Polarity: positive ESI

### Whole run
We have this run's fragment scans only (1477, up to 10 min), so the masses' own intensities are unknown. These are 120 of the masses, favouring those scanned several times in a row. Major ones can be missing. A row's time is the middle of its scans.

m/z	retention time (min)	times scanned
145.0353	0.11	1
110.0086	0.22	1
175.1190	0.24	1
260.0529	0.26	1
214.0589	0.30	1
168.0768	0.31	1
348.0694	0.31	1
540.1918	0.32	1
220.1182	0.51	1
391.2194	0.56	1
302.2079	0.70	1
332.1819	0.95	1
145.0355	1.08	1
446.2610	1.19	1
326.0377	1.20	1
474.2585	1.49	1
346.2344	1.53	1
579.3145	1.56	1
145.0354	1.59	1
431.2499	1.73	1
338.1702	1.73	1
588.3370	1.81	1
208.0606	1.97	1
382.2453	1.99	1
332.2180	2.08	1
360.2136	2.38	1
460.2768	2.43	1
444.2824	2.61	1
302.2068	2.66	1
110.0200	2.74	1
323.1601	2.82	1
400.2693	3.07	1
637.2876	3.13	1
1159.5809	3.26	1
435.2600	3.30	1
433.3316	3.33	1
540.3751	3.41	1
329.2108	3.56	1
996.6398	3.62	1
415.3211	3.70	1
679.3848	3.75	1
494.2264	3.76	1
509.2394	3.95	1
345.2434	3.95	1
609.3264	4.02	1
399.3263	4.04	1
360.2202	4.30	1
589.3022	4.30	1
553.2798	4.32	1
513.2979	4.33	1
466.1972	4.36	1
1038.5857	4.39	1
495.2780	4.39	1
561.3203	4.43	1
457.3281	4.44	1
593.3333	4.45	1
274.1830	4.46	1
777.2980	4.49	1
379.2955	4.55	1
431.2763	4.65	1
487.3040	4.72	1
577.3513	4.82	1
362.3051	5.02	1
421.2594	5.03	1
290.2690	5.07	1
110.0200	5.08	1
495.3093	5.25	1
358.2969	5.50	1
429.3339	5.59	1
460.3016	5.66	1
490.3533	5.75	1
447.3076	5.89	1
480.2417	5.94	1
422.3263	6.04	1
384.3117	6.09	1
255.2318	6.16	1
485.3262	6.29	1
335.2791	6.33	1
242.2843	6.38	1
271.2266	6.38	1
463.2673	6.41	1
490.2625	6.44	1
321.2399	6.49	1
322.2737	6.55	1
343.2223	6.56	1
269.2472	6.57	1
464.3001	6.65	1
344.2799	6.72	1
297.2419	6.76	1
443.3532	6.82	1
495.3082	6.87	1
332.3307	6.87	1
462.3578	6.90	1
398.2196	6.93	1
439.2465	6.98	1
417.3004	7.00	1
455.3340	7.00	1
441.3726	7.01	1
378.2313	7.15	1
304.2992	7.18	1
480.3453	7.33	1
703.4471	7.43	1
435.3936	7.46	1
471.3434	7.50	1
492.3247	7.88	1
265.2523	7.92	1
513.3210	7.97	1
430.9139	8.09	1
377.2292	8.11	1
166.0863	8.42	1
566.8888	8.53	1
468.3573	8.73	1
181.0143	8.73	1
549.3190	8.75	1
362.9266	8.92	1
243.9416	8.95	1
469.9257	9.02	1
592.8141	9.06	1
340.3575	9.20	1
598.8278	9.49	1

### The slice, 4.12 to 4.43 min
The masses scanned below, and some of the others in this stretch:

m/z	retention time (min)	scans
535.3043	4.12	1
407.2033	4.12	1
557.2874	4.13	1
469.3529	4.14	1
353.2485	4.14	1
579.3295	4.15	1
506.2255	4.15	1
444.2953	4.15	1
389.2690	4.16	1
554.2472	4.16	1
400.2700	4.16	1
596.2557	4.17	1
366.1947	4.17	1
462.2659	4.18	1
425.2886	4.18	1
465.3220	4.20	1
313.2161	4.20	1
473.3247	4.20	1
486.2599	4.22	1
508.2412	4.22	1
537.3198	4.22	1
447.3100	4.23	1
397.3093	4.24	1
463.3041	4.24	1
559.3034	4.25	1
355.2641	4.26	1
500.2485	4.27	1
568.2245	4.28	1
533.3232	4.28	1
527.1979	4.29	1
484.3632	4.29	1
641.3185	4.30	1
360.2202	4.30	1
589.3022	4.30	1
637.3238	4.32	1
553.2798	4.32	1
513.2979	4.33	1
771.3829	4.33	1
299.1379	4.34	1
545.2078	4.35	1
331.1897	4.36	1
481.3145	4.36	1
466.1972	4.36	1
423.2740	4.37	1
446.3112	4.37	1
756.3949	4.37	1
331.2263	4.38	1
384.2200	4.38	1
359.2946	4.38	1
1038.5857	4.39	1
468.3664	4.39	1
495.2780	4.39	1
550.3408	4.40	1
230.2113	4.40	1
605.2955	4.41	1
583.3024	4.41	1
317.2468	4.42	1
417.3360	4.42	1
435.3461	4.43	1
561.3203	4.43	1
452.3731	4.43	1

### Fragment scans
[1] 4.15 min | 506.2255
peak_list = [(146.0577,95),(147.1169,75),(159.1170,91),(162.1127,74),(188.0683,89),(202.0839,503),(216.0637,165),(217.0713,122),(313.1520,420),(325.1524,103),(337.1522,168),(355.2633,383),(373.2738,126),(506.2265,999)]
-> Likely formula C26H33N3O6 ([M+Na]+, ion C26H33N3NaO6+). This scan alone may not settle the call. (p = 0.71).
Annotated peaks:
146.0577: C7H9NNaO+
147.1169: C11H15+
159.1170: C12H15+
162.1127: C7H16NO3+
188.0683: C9H11NNaO2+
202.0839: C10H13NNaO2+
216.0637: C10H11NNaO3+
217.0713: C9H13O6+
313.1520: C16H22N2NaO3+
325.1524: C17H22N2NaO3+
337.1522: C18H22N2NaO3+
506.2265: C26H33N3NaO6+ precursor

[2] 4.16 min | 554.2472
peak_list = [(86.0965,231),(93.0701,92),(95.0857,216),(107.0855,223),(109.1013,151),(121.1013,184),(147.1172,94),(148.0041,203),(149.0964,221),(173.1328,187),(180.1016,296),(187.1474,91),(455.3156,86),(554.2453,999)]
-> Best ion formula, uncertain: C27H37N3NaO8+. Another ion of the same compound would help confirm this. (p = 0.69).
Annotated peaks:
86.0965: C5H12N+
93.0701: C7H9+
95.0857: C7H11+
107.0855: C8H11+
109.1013: C8H13+
121.1013: C9H13+
147.1172: C11H15+
149.0964: C10H13O+
173.1328: C13H17+
180.1016: C10H14NO2+
187.1474: C14H19+
554.2453: C27H37N3NaO8+ precursor

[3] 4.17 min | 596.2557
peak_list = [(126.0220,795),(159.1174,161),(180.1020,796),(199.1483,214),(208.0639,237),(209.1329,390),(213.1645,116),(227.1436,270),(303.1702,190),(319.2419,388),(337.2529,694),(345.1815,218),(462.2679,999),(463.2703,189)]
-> Tentatively 3-Sulfocholyltaurine, CC(CCC(=O)NCCS(=O)(=O)O)C1CCC2C3C(O)CC4CC(OS(=O)(=O)O)CCC4(C)C3CC(O)C12C or a related isomer (C26H45NO10S2, [M+H]+). (p = 0.52). Likely class: Steroids and steroid derivatives.
Possible structures for C26H45NO10S2 [M+H]+ (probability):
3-Sulfocholyltaurine, CC(CCC(=O)NCCS(=O)(=O)O)C1CCC2C3C(O)CC4CC(OS(=O)(=O)O)CCC4(C)C3CC(O)C12C (0.15)
CC(CCC(=O)NCCS(=O)(=O)O)C1CCC2C3C(OS(=O)(=O)O)CC4CC(O)CCC4(C)C3CC(O)C12C (0.09)
CC(CCC(=O)NCCS(=O)(=O)O)C1CCC2C3C(OS(=O)(=O)O)C(O)C4CC(O)CCC4(C)C3CCC12C (0.05)
not listed (0.71)
Annotated peaks:
126.0220: C2H8NO3S+
159.1174: C12H15+
180.1020: C10H14NO2+
199.1483: C15H19+
208.0639: C7H14NO4S+
209.1329: C16H17+
213.1645: C16H21+
227.1436: C16H19O+
319.2419: C24H31+
337.2529: C24H33O+
462.2679: C22H40NO9+

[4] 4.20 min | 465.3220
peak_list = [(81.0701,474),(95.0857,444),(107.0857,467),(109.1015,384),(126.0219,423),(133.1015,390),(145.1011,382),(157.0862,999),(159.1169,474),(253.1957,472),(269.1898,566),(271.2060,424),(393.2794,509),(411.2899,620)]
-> Ion formula C27H45O6+; adduct and structure open. (p = 0.95).
Annotated peaks:
81.0701: C6H9+
95.0857: C7H11+
107.0857: C8H11+
109.1015: C8H13+
133.1015: C10H13+
145.1011: C11H13+
157.0862: C8H13O3+
159.1169: C12H15+
253.1957: C19H25+
271.2060: C19H27O+
393.2794: C27H37O2+
411.2899: C27H39O3+ (loss of 3 H2O)

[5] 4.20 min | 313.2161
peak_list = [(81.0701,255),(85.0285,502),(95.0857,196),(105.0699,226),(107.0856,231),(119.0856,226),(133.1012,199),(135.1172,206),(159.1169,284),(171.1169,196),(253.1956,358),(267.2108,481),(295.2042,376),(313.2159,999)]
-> Ion formula C21H29O2+; adduct and structure open. (p = 0.99).
Annotated peaks:
81.0701: C6H9+
85.0285: C4H5O2+
95.0857: C7H11+
105.0699: C8H9+
107.0856: C8H11+
119.0856: C9H11+
133.1012: C10H13+
135.1172: C10H15+
159.1169: C12H15+
171.1169: C13H15+
253.1956: C19H25+ (loss of C2H4O2)
267.2108: C20H27+ (loss of CH2O2)
295.2042: C21H27O+ (loss of H2O)
313.2159: C21H29O2+ precursor

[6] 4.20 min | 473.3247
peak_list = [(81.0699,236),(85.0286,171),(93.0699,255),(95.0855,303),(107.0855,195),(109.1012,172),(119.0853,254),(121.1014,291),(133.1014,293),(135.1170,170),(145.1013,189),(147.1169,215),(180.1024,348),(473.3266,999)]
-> Small ions: 147.1169 C11H15+, 145.1013 C11H13+, 135.1170 C10H15+, 133.1014 C10H13+, 121.1014 C9H13+, 119.0853 C9H11+, 109.1012 C8H13+, 107.0855 C8H11+, 95.0855 C7H11+, 93.0699 C7H9+, 85.0286 C4H5O2+, 81.0699 C6H9+.

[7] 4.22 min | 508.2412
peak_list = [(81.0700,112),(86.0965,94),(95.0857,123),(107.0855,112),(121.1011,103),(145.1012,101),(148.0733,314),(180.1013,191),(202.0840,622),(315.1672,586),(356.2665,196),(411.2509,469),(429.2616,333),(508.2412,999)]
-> Likely formula C26H35N3O6 ([M+Na]+, ion C26H35N3NaO6+). Another ion of the same compound would help confirm this. (p = 0.75).
Annotated peaks:
81.0700: C6H9+
86.0965: C5H12N+
95.0857: C7H11+
107.0855: C8H11+
121.1011: C9H13+
145.1012: C11H13+
148.0733: C7H11NNaO+
180.1013: C10H14NO2+
202.0840: C10H13NNaO2+
315.1672: C16H24N2NaO3+
429.2616: C24H35N3O4+•
508.2412: C26H35N3NaO6+ precursor

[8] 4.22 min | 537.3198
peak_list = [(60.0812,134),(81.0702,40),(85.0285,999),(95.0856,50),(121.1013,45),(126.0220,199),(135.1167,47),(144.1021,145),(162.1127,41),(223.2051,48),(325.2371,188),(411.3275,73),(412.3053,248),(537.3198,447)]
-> Likely formula C25H48N2O8S ([M+H]+, ion C25H49N2O8S+). (p = 0.95). Likely class: Fatty Acyls.
Possible structures for C25H48N2O8S [M+H]+ (probability):
C[N+](C)(C)CC(CC(=O)[O-])OC(=O)CCCCCCCCCCCCCCC(=O)NCCS(=O)(=O)O (in silico) (0.21)
not listed (0.79)
Annotated peaks:
60.0812: C3H10N+
81.0702: C6H9+
85.0285: C4H5O2+
95.0856: C7H11+
121.1013: C9H13+
126.0220: C2H8NO3S+
135.1167: C10H15+
144.1021: C7H14NO2+
162.1127: C7H16NO3+
223.2051: C15H27O+
325.2371: C19H33O4+
412.3053: C23H42NO5+
537.3198: C25H49N2O8S+ precursor

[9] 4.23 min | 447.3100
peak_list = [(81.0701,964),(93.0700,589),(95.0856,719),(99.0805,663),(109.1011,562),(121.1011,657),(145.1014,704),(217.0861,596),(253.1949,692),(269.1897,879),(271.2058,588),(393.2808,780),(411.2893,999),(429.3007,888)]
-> Level 3: related to the [M+H-H2O]+ ion of cholic acid, CC(CCC(=O)O)C1CCC2C3C(O)CC4CC(O)CCC4(C)C3CC(O)C12C, with +C3H4O (+56.0262 Da). That gives C27H43O5+. Treat the relationship as a lead only.
Annotated peaks:
81.0701: C6H9+
93.0700: C7H9+
95.0856: C7H11+
109.1011: C8H13+
121.1011: C9H13+
145.1014: C11H13+
269.1897: C19H25O+
271.2058: C19H27O+
393.2808: C27H37O2+ (loss of 3 H2O)
411.2893: C27H39O3+ (loss of 2 H2O)
429.3007: C27H41O4+ (loss of H2O)

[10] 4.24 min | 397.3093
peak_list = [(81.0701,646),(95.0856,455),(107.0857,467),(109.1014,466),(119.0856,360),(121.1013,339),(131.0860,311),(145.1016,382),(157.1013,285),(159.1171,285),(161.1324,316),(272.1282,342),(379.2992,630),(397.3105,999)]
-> Ion formula C27H41O2+; adduct and structure open. (p = 1.00). Likely class: Steroids and steroid derivatives.
Annotated peaks:
81.0701: C6H9+
95.0856: C7H11+
107.0857: C8H11+
109.1014: C8H13+
119.0856: C9H11+
121.1013: C9H13+
131.0860: C10H11+
145.1016: C11H13+
157.1013: C12H13+
159.1171: C12H15+
161.1324: C12H17+
379.2992: C27H39O+ (loss of H2O)
397.3105: C27H41O2+ precursor

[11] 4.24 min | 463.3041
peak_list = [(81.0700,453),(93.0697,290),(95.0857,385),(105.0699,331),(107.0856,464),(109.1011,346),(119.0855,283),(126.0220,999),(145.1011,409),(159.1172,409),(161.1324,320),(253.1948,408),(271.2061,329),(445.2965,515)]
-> Ion formula C27H43O6+; adduct and structure open. This scan alone may not settle the call. (p = 0.91).
Annotated peaks:
81.0700: C6H9+
93.0697: C7H9+
95.0857: C7H11+
105.0699: C8H9+
107.0856: C8H11+
109.1011: C8H13+
119.0855: C9H11+
145.1011: C11H13+
159.1172: C12H15+
161.1324: C12H17+
253.1948: C19H25+
271.2061: C19H27O+
445.2965: C27H41O5+ (loss of H2O)

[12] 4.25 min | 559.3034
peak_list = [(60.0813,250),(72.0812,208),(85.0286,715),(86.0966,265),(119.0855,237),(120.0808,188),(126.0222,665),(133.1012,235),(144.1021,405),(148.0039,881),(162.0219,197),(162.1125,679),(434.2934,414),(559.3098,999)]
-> Appears at about the same time as scan 8, and the two masses fit one molecule, C25H48N2O8S, as [M+H]+ there and [M+Na]+ here. Without that clue: Small ions: 133.1012 C10H13+, 120.0808 C8H10N+, 119.0855 C9H11+, 86.0966 C5H12N+, 85.0286 C4H5O2+, 72.0812 C4H10N+, 60.0813 C3H10N+.

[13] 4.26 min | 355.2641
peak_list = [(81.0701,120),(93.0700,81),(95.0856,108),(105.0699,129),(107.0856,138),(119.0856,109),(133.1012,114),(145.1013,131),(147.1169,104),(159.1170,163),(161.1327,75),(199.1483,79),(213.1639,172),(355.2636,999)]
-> Ion formula C24H35O2+; adduct and structure open. (p = 1.00). Likely class: Steroids and steroid derivatives.
Annotated peaks:
81.0701: C6H9+
93.0700: C7H9+
95.0856: C7H11+
105.0699: C8H9+
107.0856: C8H11+
119.0856: C9H11+
133.1012: C10H13+
145.1013: C11H13+
147.1169: C11H15+
159.1170: C12H15+
161.1327: C12H17+
199.1483: C15H19+
213.1639: C16H21+
355.2636: C24H35O2+ precursor

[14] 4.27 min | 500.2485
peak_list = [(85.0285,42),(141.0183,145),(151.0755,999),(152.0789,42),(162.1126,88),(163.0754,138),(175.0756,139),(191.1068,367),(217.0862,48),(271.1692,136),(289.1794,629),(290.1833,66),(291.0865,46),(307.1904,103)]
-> Likely formula C24H34O10 ([M+NH4]+, ion C24H38NO10+). (p = 0.99).
Annotated peaks:
85.0285: C4H5O2+
141.0183: C6H5O4+
151.0755: C9H11O2+
162.1126: C7H16NO3+
163.0754: C10H11O2+
175.0756: C11H11O2+
191.1068: C12H15O2+
217.0862: C13H13O3+
271.1692: C18H23O2+
289.1794: C18H25O3+
307.1904: C18H27O4+

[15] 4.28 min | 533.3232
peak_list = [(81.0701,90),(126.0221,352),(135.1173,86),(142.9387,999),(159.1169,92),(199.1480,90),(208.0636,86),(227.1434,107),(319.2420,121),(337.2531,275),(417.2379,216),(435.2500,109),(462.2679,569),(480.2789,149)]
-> Ion formula C26H49N2O7S+; adduct and structure open. (p = 0.98). Likely class: Steroids and steroid derivatives.
Annotated peaks:
81.0701: C6H9+
126.0221: C2H8NO3S+
135.1173: C10H15+
159.1169: C12H15+
199.1480: C15H19+
208.0636: C7H14NO4S+
227.1434: C16H19O+
435.2500: C20H39N2O6S+ (loss of C6H10O)
462.2679: C26H40NO4S+
480.2789: C26H42NO5S+ (loss of 2 H2O + NH3)

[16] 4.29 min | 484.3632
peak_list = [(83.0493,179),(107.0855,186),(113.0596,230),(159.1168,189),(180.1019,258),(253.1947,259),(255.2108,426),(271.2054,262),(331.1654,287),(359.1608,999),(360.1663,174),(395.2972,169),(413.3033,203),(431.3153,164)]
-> Ion formula C27H50NO6+; adduct and structure open. (p = 0.95). Likely class: Steroids and steroid derivatives.
Annotated peaks:
83.0493: C5H7O+
107.0855: C8H11+
113.0596: C6H9O2+
159.1168: C12H15+
180.1019: C10H14NO2+
253.1947: C19H25+
255.2108: C19H27+
395.2972: C27H39O2+
413.3033: C27H41O3+
431.3153: C27H43O4+ (loss of 2 H2O + NH3)

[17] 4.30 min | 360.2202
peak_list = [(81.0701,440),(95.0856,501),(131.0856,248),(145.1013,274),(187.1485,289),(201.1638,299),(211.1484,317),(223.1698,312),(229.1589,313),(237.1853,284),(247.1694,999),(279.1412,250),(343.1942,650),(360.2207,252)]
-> Best ion formula, uncertain: C18H34NO4S+. (p = 0.76).
Annotated peaks:
81.0701: C6H9+
95.0856: C7H11+
131.0856: C10H11+
145.1013: C11H13+
187.1485: C14H19+
201.1638: C15H21+
211.1484: C16H19+
223.1698: C14H23O2+
229.1589: C16H21O+
237.1853: C15H25O2+
247.1694: C16H23O2+
279.1412: C16H23O2S+
343.1942: C18H31O4S+ (loss of NH3)
360.2207: C18H34NO4S+ precursor

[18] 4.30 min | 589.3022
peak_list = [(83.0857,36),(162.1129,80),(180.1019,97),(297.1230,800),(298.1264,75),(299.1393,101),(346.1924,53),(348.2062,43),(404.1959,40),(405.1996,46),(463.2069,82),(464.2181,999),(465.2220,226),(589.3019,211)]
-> Likely formula C33H40N4O6 ([M+H]+, ion C33H41N4O6+). (p = 0.95). Likely class: Tetrapyrroles and derivatives.
Possible structures for C33H40N4O6 [M+H]+ (probability):
CCC1=C(C)C(C=c2[nH]c(=Cc3[nH]c(CC4NC(=O)C(C)=C4CC)c(C)c3CCC(=O)O)c(CCC(=O)O)c2C)=NC1=O (0.43)
not listed (0.57)
Annotated peaks:
162.1129: C7H16NO3+
180.1019: C10H14NO2+
297.1230: C17H17N2O3+
299.1393: C17H19N2O3+
346.1924: C22H24N3O+
348.2062: C22H26N3O+
404.1959: C24H26N3O3+
464.2181: C26H30N3O5+
589.3019: C33H41N4O6+ precursor

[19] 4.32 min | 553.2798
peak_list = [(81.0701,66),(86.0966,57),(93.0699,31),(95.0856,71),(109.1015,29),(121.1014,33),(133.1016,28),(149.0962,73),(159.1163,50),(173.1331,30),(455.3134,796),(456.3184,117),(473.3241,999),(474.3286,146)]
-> Likely formula C27H46O8S ([M+Na]+, ion C27H46NaO8S+). (p = 0.96). Likely class: Steroids and steroid derivatives.
Annotated peaks:
81.0701: C6H9+
95.0856: C7H11+
149.0962: C10H13O+
159.1163: C12H15+
455.3134: C27H44NaO4+ (loss of H2O4S)
473.3241: C27H46NaO5+ (loss of SO3)

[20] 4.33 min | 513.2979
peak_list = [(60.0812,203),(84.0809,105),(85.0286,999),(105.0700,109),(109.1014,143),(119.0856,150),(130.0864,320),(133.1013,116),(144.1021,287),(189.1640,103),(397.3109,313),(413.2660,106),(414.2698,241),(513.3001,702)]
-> Small ions: 133.1013 C10H13+, 119.0856 C9H11+, 109.1014 C8H13+, 105.0700 C8H9+, 85.0286 C4H5O2+, 84.0809 C5H10N+, 60.0812 C3H10N+.

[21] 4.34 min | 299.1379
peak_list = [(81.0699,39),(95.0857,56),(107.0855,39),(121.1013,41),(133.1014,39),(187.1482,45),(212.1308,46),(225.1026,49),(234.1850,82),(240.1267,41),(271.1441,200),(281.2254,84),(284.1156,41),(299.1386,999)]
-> Best ion formula, uncertain: C17H19N2O3+. This spectrum alone may not be enough to confirm it. (p = 0.63).
Annotated peaks:
81.0699: C6H9+
95.0857: C7H11+
107.0855: C8H11+
121.1013: C9H13+
133.1014: C10H13+
187.1482: C14H19+
212.1308: C14H16N2+•
225.1026: C14H13N2O+ (loss of C3H6O2)
240.1267: C15H16N2O+•
271.1441: C16H19N2O2+ (loss of CO)
284.1156: C16H16N2O3+•
299.1386: C17H19N2O3+ precursor

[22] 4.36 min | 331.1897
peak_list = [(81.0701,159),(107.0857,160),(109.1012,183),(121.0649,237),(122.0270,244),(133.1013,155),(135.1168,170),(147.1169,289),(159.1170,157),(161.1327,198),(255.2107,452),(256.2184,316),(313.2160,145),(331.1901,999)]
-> Ion formula C20H27O4+; adduct and structure open. (p = 0.99).
Annotated peaks:
81.0701: C6H9+
107.0857: C8H11+
109.1012: C8H13+
121.0649: C8H9O+
133.1013: C10H13+
135.1168: C10H15+
147.1169: C11H15+
159.1170: C12H15+
161.1327: C12H17+
331.1901: C20H27O4+ precursor

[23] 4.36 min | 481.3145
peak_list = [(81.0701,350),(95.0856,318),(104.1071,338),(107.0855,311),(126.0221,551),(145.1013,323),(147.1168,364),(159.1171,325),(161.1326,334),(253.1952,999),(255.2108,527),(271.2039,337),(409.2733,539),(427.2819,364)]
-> Likely formula C27H44O7 ([M+H]+, ion C27H45O7+). (p = 0.81). Likely class: Steroids and steroid derivatives.
Annotated peaks:
81.0701: C6H9+
95.0856: C7H11+
107.0855: C8H11+
145.1013: C11H13+
147.1168: C11H15+
159.1171: C12H15+
161.1326: C12H17+
253.1952: C19H25+
255.2108: C19H27+
409.2733: C27H37O3+
427.2819: C27H39O4+ (loss of 3 H2O)

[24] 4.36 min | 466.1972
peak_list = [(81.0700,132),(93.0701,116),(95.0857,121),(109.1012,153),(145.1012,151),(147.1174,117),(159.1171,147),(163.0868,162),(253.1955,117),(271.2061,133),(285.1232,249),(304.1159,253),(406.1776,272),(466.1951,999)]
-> Losses from the precursor: C2H4O2 to 406.1776. Small ions: 159.1171 C12H15+, 147.1174 C11H15+, 145.1012 C11H13+, 109.1012 C8H13+, 95.0857 C7H11+, 93.0701 C7H9+, 81.0700 C6H9+.

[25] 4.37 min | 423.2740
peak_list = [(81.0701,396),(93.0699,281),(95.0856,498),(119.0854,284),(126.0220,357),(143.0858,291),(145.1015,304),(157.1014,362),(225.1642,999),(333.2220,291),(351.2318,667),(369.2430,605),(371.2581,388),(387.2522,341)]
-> Ion formula C24H39O6+; adduct and structure open. Another ion of the same compound would help confirm this. (p = 0.93).
Annotated peaks:
81.0701: C6H9+
93.0699: C7H9+
95.0856: C7H11+
119.0854: C9H11+
143.0858: C11H11+
145.1015: C11H13+
157.1014: C12H13+
225.1642: C17H21+
333.2220: C24H29O+
351.2318: C24H31O2+
369.2430: C24H33O3+ (loss of 3 H2O)
387.2522: C24H35O4+ (loss of 2 H2O)

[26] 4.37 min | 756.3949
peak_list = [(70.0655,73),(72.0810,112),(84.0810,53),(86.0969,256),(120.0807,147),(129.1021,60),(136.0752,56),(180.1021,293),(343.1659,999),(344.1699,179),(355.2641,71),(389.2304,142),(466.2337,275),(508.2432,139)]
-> Small ions: 120.0807 C8H10N+, 86.0969 C5H12N+, 84.0810 C5H10N+, 72.0810 C4H10N+, 70.0655 C4H8N+.

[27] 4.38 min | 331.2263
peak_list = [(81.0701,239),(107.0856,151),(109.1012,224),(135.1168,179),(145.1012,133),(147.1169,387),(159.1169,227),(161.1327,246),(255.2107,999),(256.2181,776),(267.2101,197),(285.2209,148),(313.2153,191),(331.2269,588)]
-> Ion formula C21H31O3+; adduct and structure open. (p = 0.99). Likely class: Steroids and steroid derivatives.
Annotated peaks:
81.0701: C6H9+
107.0856: C8H11+
109.1012: C8H13+
135.1168: C10H15+
145.1012: C11H13+
147.1169: C11H15+
159.1169: C12H15+
161.1327: C12H17+
255.2107: C19H27+ (loss of C2H4O3)
256.2181: C19H28+•
267.2101: C20H27+ (loss of CH2O2 + H2O)
285.2209: C20H29O+ (loss of CH2O2)
313.2153: C21H29O2+ (loss of H2O)
331.2269: C21H31O3+ precursor

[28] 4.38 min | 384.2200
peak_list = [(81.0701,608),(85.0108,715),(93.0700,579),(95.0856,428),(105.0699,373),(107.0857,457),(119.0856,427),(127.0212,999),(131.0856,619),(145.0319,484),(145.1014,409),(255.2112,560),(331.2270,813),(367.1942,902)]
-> Best ion formula, uncertain: C20H34NO4S+. (p = 0.69).
Annotated peaks:
81.0701: C6H9+
85.0108: C4H5S+
93.0700: C7H9+
95.0856: C7H11+
105.0699: C8H9+
107.0857: C8H11+
119.0856: C9H11+
127.0212: C6H7OS+
131.0856: C10H11+
145.0319: C6H9O2S+
145.1014: C11H13+
255.2112: C19H27+
367.1942: C20H31O4S+ (loss of NH3)

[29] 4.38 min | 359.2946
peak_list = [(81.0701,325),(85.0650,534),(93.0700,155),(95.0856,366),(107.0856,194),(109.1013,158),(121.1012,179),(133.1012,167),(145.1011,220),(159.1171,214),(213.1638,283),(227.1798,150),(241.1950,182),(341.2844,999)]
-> Ion formula C24H39O2+; adduct and structure open. (p = 1.00). Likely class: Steroids and steroid derivatives.
Possible structures (probability):
CC(CCCO)C1CCC2=C3CCC4CC(O)CCC4(C)C3CC(O)C21C as [M+H-H2O]+ (0.17)
5beta-Cholane-3alpha,7alpha,12alpha,24-tetrol, CC(CCCO)C1CCC2C3C(O)CC4CC(O)CCC4(C)C3CC(O)C12C as [M+H-2H2O]+ (0.07)
not listed (0.76)
Annotated peaks:
81.0701: C6H9+
85.0650: C5H9O+
93.0700: C7H9+
95.0856: C7H11+
107.0856: C8H11+
109.1013: C8H13+
121.1012: C9H13+
133.1012: C10H13+
145.1011: C11H13+
159.1171: C12H15+
213.1638: C16H21+
227.1798: C17H23+
241.1950: C18H25+
341.2844: C24H37O+ (loss of H2O)

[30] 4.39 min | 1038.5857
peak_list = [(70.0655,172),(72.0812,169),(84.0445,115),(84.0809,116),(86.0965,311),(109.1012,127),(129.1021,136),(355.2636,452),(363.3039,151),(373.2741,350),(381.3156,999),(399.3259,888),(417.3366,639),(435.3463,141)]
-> Best ion formula, uncertain: C50H88NO21+. (p = 0.53). Likely class: Steroids and steroid derivatives.
Annotated peaks:
109.1012: C8H13+
355.2636: C24H35O2+
363.3039: C27H39+
373.2741: C24H37O3+
381.3156: C27H41O+
399.3259: C27H43O2+
417.3366: C27H45O3+
435.3463: C27H47O4+

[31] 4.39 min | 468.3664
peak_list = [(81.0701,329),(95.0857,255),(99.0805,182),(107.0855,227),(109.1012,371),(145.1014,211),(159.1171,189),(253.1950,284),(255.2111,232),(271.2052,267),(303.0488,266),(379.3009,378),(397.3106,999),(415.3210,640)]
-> Likely formula C27H46O5 ([M+NH4]+, ion C27H50NO5+). (p = 0.92). Likely class: Steroids and steroid derivatives.
Annotated peaks:
81.0701: C6H9+
95.0857: C7H11+
99.0805: C6H11O+
107.0855: C8H11+
109.1012: C8H13+
145.1014: C11H13+
159.1171: C12H15+
253.1950: C19H25+
255.2111: C19H27+
379.3009: C27H39O+
397.3106: C27H41O2+
415.3210: C27H43O3+ (loss of 2 H2O + NH3)

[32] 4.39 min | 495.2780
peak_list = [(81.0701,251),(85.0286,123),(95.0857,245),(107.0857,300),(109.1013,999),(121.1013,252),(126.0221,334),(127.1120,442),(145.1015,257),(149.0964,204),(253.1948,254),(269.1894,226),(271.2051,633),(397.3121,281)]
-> Small ions: 145.1015 C11H13+, 121.1013 C9H13+, 109.1013 C8H13+, 107.0857 C8H11+, 95.0857 C7H11+, 85.0286 C4H5O2+, 81.0701 C6H9+.

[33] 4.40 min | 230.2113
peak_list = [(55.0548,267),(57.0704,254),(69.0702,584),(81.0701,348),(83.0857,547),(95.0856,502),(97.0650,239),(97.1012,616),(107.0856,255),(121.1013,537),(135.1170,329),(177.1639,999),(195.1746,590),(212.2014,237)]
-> Ion formula C13H28NO2+; adduct and structure open. (p = 0.99). Likely class: Fatty Acyls.
Annotated peaks:
55.0548: C4H7+
57.0704: C4H9+
69.0702: C5H9+
81.0701: C6H9+
83.0857: C6H11+
95.0856: C7H11+
97.0650: C6H9O+
97.1012: C7H13+
107.0856: C8H11+
121.1013: C9H13+
135.1170: C10H15+
177.1639: C13H21+ (loss of 2 H2O + NH3)
195.1746: C13H23O+ (loss of H2O + NH3)
212.2014: C13H26NO+ (loss of H2O)

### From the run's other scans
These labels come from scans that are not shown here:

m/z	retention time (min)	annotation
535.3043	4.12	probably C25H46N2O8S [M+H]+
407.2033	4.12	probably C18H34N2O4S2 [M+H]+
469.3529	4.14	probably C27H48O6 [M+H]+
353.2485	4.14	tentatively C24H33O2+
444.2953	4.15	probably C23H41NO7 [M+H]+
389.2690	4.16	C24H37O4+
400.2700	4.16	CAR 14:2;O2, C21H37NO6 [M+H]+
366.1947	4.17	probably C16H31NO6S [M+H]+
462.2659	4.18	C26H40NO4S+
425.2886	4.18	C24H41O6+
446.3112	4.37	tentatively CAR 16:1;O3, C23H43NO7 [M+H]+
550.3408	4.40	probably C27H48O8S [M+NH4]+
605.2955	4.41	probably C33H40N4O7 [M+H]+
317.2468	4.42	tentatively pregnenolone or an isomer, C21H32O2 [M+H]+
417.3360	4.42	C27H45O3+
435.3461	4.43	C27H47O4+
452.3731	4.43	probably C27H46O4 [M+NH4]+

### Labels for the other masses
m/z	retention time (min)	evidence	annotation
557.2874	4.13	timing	probably [M+Na]+ of the molecule that gives 535.3043 (C25H46N2O8S)
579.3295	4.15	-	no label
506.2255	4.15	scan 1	probably C26H33N3O6 [M+Na]+
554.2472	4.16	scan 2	tentatively C27H37N3NaO8+
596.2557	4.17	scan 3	tentatively 3-Sulfocholyltaurine or an isomer, C26H45NO10S2 [M+H]+
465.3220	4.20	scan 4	C27H45O6+
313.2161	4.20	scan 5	C21H29O2+
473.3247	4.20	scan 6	no label
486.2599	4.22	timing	probably [M+H]+ of the molecule that gives 508.2412 (C26H35N3O6)
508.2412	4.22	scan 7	probably C26H35N3O6 [M+Na]+
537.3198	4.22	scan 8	probably C25H48N2O8S [M+H]+
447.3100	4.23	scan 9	C27H43O5+
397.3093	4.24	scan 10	C27H41O2+
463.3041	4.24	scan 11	probably C27H43O6+
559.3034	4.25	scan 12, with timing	probably [M+Na]+ of the molecule that gives 537.3198 (C25H48N2O8S)
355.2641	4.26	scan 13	C24H35O2+
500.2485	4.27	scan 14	probably C24H34O10 [M+NH4]+
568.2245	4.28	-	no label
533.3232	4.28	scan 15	C26H49N2O7S+
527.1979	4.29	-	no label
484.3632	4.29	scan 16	C27H50NO6+
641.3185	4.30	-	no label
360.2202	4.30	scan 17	tentatively C18H34NO4S+
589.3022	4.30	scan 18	probably C33H40N4O6 [M+H]+
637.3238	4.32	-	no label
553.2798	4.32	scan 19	probably C27H46O8S [M+Na]+
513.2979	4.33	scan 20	no label
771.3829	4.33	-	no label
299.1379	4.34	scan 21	tentatively C17H19N2O3+
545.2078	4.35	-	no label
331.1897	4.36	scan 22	C20H27O4+
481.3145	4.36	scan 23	probably C27H44O7 [M+H]+
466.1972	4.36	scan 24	no label
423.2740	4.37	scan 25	probably C24H39O6+
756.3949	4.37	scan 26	no label
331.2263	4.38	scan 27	C21H31O3+
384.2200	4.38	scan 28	tentatively C20H34NO4S+
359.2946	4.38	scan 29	C24H39O2+
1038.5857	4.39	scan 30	tentatively C50H88NO21+
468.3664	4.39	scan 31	probably C27H46O5 [M+NH4]+
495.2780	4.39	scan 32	no label
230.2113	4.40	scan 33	C13H28NO2+
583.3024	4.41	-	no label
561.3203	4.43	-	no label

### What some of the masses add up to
- At 4.12 min, 2 masses probably come from one molecule, C25H46N2O8S: 535.3043 [M+H]+ and 557.2874 [M+Na]+.
- At 4.22 min, 2 masses probably come from one molecule, C26H35N3O6: 508.2412 [M+Na]+ and 486.2599 [M+H]+.
- At 4.22 min, 2 masses probably come from one molecule, C25H48N2O8S: 537.3198 [M+H]+ and 559.3034 [M+Na]+.